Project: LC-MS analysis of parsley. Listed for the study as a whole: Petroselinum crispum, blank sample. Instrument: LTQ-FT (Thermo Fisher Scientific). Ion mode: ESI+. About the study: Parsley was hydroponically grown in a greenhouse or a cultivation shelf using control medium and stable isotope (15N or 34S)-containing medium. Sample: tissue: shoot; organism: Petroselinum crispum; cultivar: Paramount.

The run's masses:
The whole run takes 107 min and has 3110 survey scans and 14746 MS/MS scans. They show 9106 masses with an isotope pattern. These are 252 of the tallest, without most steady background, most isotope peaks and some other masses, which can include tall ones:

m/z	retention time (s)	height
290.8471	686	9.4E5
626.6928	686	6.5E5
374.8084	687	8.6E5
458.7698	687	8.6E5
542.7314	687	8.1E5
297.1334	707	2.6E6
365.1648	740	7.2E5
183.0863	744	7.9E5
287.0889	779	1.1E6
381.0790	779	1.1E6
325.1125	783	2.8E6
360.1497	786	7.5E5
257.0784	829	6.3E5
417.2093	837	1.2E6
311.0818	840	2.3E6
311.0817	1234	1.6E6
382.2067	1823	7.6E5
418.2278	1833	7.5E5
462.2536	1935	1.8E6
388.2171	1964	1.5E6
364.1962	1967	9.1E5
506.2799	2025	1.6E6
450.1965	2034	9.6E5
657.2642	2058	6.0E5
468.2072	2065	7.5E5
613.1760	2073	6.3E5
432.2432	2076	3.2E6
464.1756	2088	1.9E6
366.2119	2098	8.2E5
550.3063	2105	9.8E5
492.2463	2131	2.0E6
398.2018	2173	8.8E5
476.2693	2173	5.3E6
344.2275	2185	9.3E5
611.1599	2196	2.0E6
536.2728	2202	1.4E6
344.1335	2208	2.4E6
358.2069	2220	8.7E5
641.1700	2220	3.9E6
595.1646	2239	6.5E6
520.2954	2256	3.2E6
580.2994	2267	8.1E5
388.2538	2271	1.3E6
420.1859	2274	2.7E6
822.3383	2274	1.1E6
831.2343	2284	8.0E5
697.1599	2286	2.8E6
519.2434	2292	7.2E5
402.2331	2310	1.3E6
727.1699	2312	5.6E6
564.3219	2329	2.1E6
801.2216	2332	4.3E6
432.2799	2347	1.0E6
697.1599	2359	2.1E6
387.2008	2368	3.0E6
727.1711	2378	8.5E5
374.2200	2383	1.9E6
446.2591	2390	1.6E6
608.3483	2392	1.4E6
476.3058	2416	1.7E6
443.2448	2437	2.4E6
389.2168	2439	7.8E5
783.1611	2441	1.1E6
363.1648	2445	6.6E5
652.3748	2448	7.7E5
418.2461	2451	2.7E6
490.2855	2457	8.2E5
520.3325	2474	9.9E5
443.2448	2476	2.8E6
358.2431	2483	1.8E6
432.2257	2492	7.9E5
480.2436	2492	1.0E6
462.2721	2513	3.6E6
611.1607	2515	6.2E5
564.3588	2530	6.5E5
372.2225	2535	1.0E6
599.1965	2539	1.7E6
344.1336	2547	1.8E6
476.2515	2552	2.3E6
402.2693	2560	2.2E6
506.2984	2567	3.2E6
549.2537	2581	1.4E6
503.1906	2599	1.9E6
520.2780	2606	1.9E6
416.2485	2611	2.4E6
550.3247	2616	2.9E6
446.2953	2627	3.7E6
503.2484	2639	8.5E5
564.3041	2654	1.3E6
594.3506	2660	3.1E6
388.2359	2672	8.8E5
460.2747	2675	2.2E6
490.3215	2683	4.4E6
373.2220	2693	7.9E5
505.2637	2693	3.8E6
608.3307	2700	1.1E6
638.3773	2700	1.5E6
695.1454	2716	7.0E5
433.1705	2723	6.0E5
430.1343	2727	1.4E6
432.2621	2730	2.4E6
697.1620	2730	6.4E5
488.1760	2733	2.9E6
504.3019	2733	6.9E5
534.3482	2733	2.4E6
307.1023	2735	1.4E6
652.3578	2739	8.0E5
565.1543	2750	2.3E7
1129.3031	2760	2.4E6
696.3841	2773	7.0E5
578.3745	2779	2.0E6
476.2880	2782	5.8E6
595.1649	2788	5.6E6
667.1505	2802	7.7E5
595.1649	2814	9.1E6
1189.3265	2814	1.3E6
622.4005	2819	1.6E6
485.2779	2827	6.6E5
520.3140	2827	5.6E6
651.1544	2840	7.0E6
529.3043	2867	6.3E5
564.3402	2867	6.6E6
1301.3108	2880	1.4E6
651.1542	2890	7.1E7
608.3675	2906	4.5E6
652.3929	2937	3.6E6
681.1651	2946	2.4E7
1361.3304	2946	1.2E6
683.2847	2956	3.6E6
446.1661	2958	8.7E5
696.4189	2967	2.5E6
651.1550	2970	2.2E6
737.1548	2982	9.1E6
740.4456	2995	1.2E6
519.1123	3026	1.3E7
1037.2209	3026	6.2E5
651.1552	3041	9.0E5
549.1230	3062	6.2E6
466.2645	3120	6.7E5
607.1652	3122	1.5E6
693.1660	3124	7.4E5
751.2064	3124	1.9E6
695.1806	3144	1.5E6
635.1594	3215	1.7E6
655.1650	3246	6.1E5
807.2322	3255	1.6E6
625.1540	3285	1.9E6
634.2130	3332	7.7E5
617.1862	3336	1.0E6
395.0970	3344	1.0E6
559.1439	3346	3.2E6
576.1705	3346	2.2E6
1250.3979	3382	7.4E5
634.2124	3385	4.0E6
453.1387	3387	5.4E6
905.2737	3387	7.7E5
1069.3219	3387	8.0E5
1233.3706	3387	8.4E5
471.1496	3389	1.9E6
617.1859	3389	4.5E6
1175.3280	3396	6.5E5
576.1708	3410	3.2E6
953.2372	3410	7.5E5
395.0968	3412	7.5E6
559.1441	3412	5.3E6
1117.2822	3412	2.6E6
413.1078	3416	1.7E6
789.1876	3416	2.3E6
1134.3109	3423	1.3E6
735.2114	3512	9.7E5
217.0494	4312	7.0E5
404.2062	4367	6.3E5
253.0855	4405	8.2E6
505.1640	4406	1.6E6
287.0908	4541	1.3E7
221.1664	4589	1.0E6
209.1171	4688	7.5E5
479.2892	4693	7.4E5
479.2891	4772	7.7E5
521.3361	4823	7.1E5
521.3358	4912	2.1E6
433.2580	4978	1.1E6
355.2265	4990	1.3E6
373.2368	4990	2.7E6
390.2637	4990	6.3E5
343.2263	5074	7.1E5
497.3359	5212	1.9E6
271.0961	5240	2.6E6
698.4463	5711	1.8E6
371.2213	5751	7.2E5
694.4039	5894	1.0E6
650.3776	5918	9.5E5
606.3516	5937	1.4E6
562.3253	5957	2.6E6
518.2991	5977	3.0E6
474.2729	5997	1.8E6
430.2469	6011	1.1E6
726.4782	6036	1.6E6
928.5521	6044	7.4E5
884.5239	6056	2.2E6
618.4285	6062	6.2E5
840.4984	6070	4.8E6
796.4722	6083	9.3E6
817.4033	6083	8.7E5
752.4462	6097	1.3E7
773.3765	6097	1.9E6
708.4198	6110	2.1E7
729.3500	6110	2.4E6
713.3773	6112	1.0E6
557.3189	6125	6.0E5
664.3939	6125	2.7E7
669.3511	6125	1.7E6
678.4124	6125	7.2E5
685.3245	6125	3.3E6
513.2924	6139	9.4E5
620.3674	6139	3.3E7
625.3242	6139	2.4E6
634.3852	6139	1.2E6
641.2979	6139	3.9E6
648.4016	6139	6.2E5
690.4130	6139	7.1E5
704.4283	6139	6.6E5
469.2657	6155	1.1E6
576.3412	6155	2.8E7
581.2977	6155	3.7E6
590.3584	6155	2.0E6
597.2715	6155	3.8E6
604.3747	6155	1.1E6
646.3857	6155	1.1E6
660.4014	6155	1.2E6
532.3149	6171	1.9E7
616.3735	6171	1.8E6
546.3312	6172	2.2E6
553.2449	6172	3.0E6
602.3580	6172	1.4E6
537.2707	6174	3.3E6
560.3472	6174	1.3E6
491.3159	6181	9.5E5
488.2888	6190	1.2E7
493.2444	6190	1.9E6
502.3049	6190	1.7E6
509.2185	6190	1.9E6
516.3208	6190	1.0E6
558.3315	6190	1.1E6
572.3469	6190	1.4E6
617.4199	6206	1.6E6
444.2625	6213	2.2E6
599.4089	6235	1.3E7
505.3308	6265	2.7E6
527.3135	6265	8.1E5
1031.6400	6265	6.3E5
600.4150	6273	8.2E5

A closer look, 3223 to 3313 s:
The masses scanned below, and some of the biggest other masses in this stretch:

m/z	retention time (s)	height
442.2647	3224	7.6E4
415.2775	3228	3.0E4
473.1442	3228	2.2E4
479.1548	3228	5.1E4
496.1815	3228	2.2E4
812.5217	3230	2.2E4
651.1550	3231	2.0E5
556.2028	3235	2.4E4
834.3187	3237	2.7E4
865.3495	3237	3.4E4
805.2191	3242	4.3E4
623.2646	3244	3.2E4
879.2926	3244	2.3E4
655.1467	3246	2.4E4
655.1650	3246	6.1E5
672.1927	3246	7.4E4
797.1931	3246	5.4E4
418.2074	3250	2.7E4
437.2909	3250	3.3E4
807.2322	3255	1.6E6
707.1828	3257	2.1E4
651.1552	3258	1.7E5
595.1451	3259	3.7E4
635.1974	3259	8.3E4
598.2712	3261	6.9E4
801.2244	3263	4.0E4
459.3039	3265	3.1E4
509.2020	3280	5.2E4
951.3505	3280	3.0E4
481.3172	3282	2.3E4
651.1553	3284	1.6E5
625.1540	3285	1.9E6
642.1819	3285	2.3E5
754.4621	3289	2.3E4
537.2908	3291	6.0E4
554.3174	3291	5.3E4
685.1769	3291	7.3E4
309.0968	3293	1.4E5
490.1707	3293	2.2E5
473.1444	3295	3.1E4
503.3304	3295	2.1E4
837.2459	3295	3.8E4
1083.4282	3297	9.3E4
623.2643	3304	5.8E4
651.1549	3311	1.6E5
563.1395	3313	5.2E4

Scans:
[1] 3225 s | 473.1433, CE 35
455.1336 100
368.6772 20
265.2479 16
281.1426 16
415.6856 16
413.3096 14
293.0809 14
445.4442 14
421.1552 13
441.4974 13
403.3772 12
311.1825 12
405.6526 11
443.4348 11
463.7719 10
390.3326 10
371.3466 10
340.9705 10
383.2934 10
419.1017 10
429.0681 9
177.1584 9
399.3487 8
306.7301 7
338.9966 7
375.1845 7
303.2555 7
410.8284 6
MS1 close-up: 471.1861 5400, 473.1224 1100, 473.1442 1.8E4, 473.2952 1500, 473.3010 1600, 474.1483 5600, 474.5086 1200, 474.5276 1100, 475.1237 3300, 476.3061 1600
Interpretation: Formula candidates: C16H31N2O10P2+, score 0.32. Neutral losses: H2O to 455.1336, C6H12O6 to 293.0809.

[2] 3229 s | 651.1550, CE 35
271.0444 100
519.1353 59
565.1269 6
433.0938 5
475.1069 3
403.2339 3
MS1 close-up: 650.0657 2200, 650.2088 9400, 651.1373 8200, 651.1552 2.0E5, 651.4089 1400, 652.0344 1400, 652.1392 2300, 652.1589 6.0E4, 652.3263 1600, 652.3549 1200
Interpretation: Formula candidates: C22H36O20P+, score 0.38.

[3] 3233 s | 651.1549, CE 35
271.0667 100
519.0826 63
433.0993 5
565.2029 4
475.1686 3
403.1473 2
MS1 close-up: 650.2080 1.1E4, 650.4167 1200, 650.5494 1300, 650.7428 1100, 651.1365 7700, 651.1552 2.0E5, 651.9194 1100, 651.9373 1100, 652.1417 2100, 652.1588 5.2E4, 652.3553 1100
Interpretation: Ion formula probably C29H31O17+. (p = 0.52).
Possible structures for C29H30O17 [M+H]+ (probability): Malonylapiin, O=C(O)CC(=O)OCC1OC(Oc2cc(O)c3c(=O)cc(-c4ccc(O)cc4)oc3c2)C(OC2OCC(O)(CO)C2O)C(O)C1O 0.12 | other 0.88
Assigned peaks: 271.0667 C8H15O10+ | 433.0993 C17H21O13+

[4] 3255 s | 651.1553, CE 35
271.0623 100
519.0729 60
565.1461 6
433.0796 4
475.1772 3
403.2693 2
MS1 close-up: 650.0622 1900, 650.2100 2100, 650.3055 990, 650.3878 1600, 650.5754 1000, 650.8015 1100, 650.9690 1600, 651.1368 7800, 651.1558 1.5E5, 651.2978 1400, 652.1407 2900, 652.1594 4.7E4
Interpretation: The ion is C29H31O17+. A better scan would help confirm this.

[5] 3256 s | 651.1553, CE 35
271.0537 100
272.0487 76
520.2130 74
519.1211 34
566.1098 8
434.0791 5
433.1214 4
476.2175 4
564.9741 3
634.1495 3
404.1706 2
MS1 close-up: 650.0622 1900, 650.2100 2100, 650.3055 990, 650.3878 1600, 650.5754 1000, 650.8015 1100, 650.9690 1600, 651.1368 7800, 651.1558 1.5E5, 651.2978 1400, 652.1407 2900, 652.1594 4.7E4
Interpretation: The ion is C29H31O17+. A better scan would help confirm this.

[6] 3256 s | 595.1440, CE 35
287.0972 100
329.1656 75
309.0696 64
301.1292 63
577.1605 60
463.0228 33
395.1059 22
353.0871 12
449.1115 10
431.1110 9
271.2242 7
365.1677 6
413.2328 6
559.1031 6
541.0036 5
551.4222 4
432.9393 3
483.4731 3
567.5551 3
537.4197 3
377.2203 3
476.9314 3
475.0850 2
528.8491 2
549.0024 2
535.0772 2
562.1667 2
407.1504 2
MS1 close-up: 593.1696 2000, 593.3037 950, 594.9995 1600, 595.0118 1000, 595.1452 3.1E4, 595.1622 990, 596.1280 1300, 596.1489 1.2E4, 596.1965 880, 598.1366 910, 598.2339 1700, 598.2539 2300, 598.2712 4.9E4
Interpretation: Ion formula probably C30H27O13+.

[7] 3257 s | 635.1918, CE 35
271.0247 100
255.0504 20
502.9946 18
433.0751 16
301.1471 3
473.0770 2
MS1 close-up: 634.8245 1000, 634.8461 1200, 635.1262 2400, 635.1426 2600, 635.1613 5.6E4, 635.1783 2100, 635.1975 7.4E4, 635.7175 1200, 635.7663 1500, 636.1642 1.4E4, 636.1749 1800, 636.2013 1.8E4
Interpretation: Ion formula probably C28H36NaO15+. A better scan would help confirm this. (p = 0.77).
Assigned peaks: 255.0504 C11H11O7+

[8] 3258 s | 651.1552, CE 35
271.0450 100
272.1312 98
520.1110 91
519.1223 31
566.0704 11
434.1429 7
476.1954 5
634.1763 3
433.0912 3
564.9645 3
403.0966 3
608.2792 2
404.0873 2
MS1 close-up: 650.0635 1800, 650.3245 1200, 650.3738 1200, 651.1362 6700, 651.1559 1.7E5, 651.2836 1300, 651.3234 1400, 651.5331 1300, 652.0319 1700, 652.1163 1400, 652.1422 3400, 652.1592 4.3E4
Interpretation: The ion is C29H31O17+. A better scan would help confirm this.

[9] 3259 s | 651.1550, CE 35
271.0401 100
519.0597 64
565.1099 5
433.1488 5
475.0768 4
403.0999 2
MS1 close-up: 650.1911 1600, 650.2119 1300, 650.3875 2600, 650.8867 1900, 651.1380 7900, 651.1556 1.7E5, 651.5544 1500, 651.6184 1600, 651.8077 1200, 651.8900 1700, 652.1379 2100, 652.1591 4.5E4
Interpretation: The ion is C29H31O17+. A better scan would help confirm this. (p = 0.96).
Assigned peaks: 433.1488 C22H25O9+ | 519.0597 C19H19O17+

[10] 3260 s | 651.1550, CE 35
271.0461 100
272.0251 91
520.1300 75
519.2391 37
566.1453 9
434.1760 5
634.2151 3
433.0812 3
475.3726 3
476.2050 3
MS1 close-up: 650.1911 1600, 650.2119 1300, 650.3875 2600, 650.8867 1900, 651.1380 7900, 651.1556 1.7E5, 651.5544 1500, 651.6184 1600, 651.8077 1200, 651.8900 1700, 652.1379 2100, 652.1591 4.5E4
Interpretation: The ion is C29H31O17+. A better scan would help confirm this. (p = 0.98).
Assigned peaks: 271.0461 C11H11O8+

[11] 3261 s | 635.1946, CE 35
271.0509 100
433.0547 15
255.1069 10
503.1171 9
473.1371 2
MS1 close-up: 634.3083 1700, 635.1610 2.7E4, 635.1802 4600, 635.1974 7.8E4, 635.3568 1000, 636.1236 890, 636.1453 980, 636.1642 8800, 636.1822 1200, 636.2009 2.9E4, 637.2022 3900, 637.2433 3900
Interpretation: Ion formula probably C28H36NaO15+. A better scan would help confirm this. (p = 0.77).
Assigned peaks: 255.1069 C9H19O8+ | 503.1171 C22H24NaO12+

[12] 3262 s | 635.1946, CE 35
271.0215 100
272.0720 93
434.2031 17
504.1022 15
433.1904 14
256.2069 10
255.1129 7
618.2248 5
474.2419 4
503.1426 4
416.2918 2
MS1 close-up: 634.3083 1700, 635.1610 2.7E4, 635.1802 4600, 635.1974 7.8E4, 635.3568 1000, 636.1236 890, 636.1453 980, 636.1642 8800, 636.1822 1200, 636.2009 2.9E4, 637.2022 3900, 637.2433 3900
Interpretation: Ion formula probably C28H36NaO15+. A better scan would help confirm this.

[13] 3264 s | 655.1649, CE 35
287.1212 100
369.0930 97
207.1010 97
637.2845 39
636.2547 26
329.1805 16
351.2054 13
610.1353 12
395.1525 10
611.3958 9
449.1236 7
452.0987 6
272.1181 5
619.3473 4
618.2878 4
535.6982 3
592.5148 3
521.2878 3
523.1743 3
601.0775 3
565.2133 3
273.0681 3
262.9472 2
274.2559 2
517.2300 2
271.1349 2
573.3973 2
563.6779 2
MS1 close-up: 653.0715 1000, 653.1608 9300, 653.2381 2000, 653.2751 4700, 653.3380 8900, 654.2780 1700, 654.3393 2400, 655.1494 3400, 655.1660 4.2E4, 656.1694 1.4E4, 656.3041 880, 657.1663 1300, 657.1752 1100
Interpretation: Not annotated.

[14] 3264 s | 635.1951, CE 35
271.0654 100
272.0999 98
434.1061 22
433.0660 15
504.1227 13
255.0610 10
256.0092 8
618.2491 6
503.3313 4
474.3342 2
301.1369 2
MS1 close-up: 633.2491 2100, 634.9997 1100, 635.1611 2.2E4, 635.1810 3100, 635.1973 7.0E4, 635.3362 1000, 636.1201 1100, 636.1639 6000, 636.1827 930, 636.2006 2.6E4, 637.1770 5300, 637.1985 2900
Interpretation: Ion formula probably C28H36NaO15+. A better scan would help confirm this. (p = 0.77).
Assigned peaks: 271.0654 C8H15O10+ | 434.1061 C17H22O13+• | 504.1227 C22H25NaO12+•

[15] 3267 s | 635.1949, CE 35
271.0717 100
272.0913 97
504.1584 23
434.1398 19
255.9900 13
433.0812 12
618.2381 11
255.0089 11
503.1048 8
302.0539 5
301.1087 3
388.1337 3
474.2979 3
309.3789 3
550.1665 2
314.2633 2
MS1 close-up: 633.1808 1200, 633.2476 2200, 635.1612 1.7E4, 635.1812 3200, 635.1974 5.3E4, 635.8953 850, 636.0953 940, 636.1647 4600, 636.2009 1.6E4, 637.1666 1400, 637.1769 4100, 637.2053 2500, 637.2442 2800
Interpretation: Ion formula probably C28H36NaO15+. A better scan would help confirm this.

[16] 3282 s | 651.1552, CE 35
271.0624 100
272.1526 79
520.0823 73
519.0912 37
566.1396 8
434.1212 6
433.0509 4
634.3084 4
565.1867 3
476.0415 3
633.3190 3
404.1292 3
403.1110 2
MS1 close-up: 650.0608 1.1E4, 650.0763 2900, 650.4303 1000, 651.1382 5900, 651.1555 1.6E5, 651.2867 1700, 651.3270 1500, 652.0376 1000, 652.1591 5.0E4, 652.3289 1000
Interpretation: Formula candidates: C37H26F3N2O4S+, score 0.28.

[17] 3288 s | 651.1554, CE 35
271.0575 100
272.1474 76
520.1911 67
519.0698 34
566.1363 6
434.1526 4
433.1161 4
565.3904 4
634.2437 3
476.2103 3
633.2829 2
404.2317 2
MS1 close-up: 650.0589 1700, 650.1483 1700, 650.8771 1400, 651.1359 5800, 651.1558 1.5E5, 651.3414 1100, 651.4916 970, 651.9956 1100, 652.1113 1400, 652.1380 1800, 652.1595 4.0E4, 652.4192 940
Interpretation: The ion is C29H31O17+. A better scan would help confirm this. Some main peaks are unassigned, so the spectrum may be mixed.

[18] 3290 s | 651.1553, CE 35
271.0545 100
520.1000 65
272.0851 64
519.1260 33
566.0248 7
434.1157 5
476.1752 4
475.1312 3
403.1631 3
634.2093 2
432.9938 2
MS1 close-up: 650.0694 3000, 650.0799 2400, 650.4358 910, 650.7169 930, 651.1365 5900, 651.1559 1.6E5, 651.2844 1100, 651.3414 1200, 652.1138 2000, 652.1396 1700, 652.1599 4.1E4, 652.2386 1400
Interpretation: The ion is C29H31O17+. A better scan would help confirm this. (p = 0.98).
Assigned peaks: 520.1000 C27H20O11+•

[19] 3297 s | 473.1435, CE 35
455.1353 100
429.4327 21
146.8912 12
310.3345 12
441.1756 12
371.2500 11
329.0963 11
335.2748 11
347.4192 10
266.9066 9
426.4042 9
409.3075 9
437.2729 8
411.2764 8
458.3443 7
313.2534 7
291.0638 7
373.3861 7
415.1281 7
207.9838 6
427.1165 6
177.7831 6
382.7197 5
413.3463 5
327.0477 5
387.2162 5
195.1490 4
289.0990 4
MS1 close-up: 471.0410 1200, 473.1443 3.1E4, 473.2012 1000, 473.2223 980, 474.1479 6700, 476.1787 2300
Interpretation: Formula candidates: C23H23F2N4O3S+, score 0.97. The first would be C23H22F2N4O3S as [M+H]+. If C23H23F2N4O3S+: assigned ions: 455.1353 C23H21F2N4O2S+, 415.1281 C22H21F2N2O2S+, 327.0477 C18H12FO3S+, 289.0990 C15H14FN2O3+, 195.1490 C11H19N2O+.

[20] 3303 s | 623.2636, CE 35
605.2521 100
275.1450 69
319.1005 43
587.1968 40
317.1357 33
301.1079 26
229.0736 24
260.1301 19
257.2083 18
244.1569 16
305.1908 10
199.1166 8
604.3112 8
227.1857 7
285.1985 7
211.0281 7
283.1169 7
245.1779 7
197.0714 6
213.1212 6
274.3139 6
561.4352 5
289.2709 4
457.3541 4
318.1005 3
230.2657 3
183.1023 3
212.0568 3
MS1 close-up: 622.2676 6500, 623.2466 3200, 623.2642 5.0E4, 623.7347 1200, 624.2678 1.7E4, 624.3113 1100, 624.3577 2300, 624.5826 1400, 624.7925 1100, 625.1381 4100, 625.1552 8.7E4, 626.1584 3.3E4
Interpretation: Neutral losses: H2O to 605.2521.

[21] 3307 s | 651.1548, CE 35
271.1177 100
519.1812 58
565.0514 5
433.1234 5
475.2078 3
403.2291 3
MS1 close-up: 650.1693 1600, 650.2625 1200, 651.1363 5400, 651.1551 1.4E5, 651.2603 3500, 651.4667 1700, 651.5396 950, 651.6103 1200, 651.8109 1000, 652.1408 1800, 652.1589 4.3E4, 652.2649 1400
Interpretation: The ion is C29H31O17+. A better scan would help confirm this. (p = 0.98).
Assigned peaks: 271.1177 C13H19O6+

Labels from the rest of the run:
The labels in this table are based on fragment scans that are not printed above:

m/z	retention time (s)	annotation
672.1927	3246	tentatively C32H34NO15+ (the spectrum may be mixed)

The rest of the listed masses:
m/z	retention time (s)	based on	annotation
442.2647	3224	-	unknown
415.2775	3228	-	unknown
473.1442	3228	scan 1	unknown
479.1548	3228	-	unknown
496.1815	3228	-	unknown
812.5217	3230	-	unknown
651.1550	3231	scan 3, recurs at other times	tentatively C29H31O17+ (perhaps background, or a peak's tail)
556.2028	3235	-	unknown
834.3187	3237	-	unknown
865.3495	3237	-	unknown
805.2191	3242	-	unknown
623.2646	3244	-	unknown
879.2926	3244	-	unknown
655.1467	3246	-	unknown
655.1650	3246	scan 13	unknown
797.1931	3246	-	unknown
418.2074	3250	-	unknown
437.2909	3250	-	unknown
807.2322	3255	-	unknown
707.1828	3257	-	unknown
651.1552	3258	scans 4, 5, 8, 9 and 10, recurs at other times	probably C29H31O17+ (perhaps background, or a peak's tail)
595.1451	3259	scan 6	tentatively C30H27O13+
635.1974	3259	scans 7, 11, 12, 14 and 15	tentatively C28H36NaO15+
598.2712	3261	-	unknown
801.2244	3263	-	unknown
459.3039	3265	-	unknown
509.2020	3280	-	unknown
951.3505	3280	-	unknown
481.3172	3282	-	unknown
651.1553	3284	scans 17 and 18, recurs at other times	probably C29H31O17+ (the spectrum may be mixed) (perhaps background, or a peak's tail)
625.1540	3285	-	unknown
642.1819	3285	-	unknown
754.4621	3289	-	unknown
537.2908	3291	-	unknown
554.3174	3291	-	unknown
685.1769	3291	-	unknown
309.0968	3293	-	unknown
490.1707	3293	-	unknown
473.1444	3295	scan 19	unknown
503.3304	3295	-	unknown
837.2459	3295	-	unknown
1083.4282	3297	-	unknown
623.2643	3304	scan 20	unknown
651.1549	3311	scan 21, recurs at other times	probably C29H31O17+ (perhaps background, or a peak's tail)
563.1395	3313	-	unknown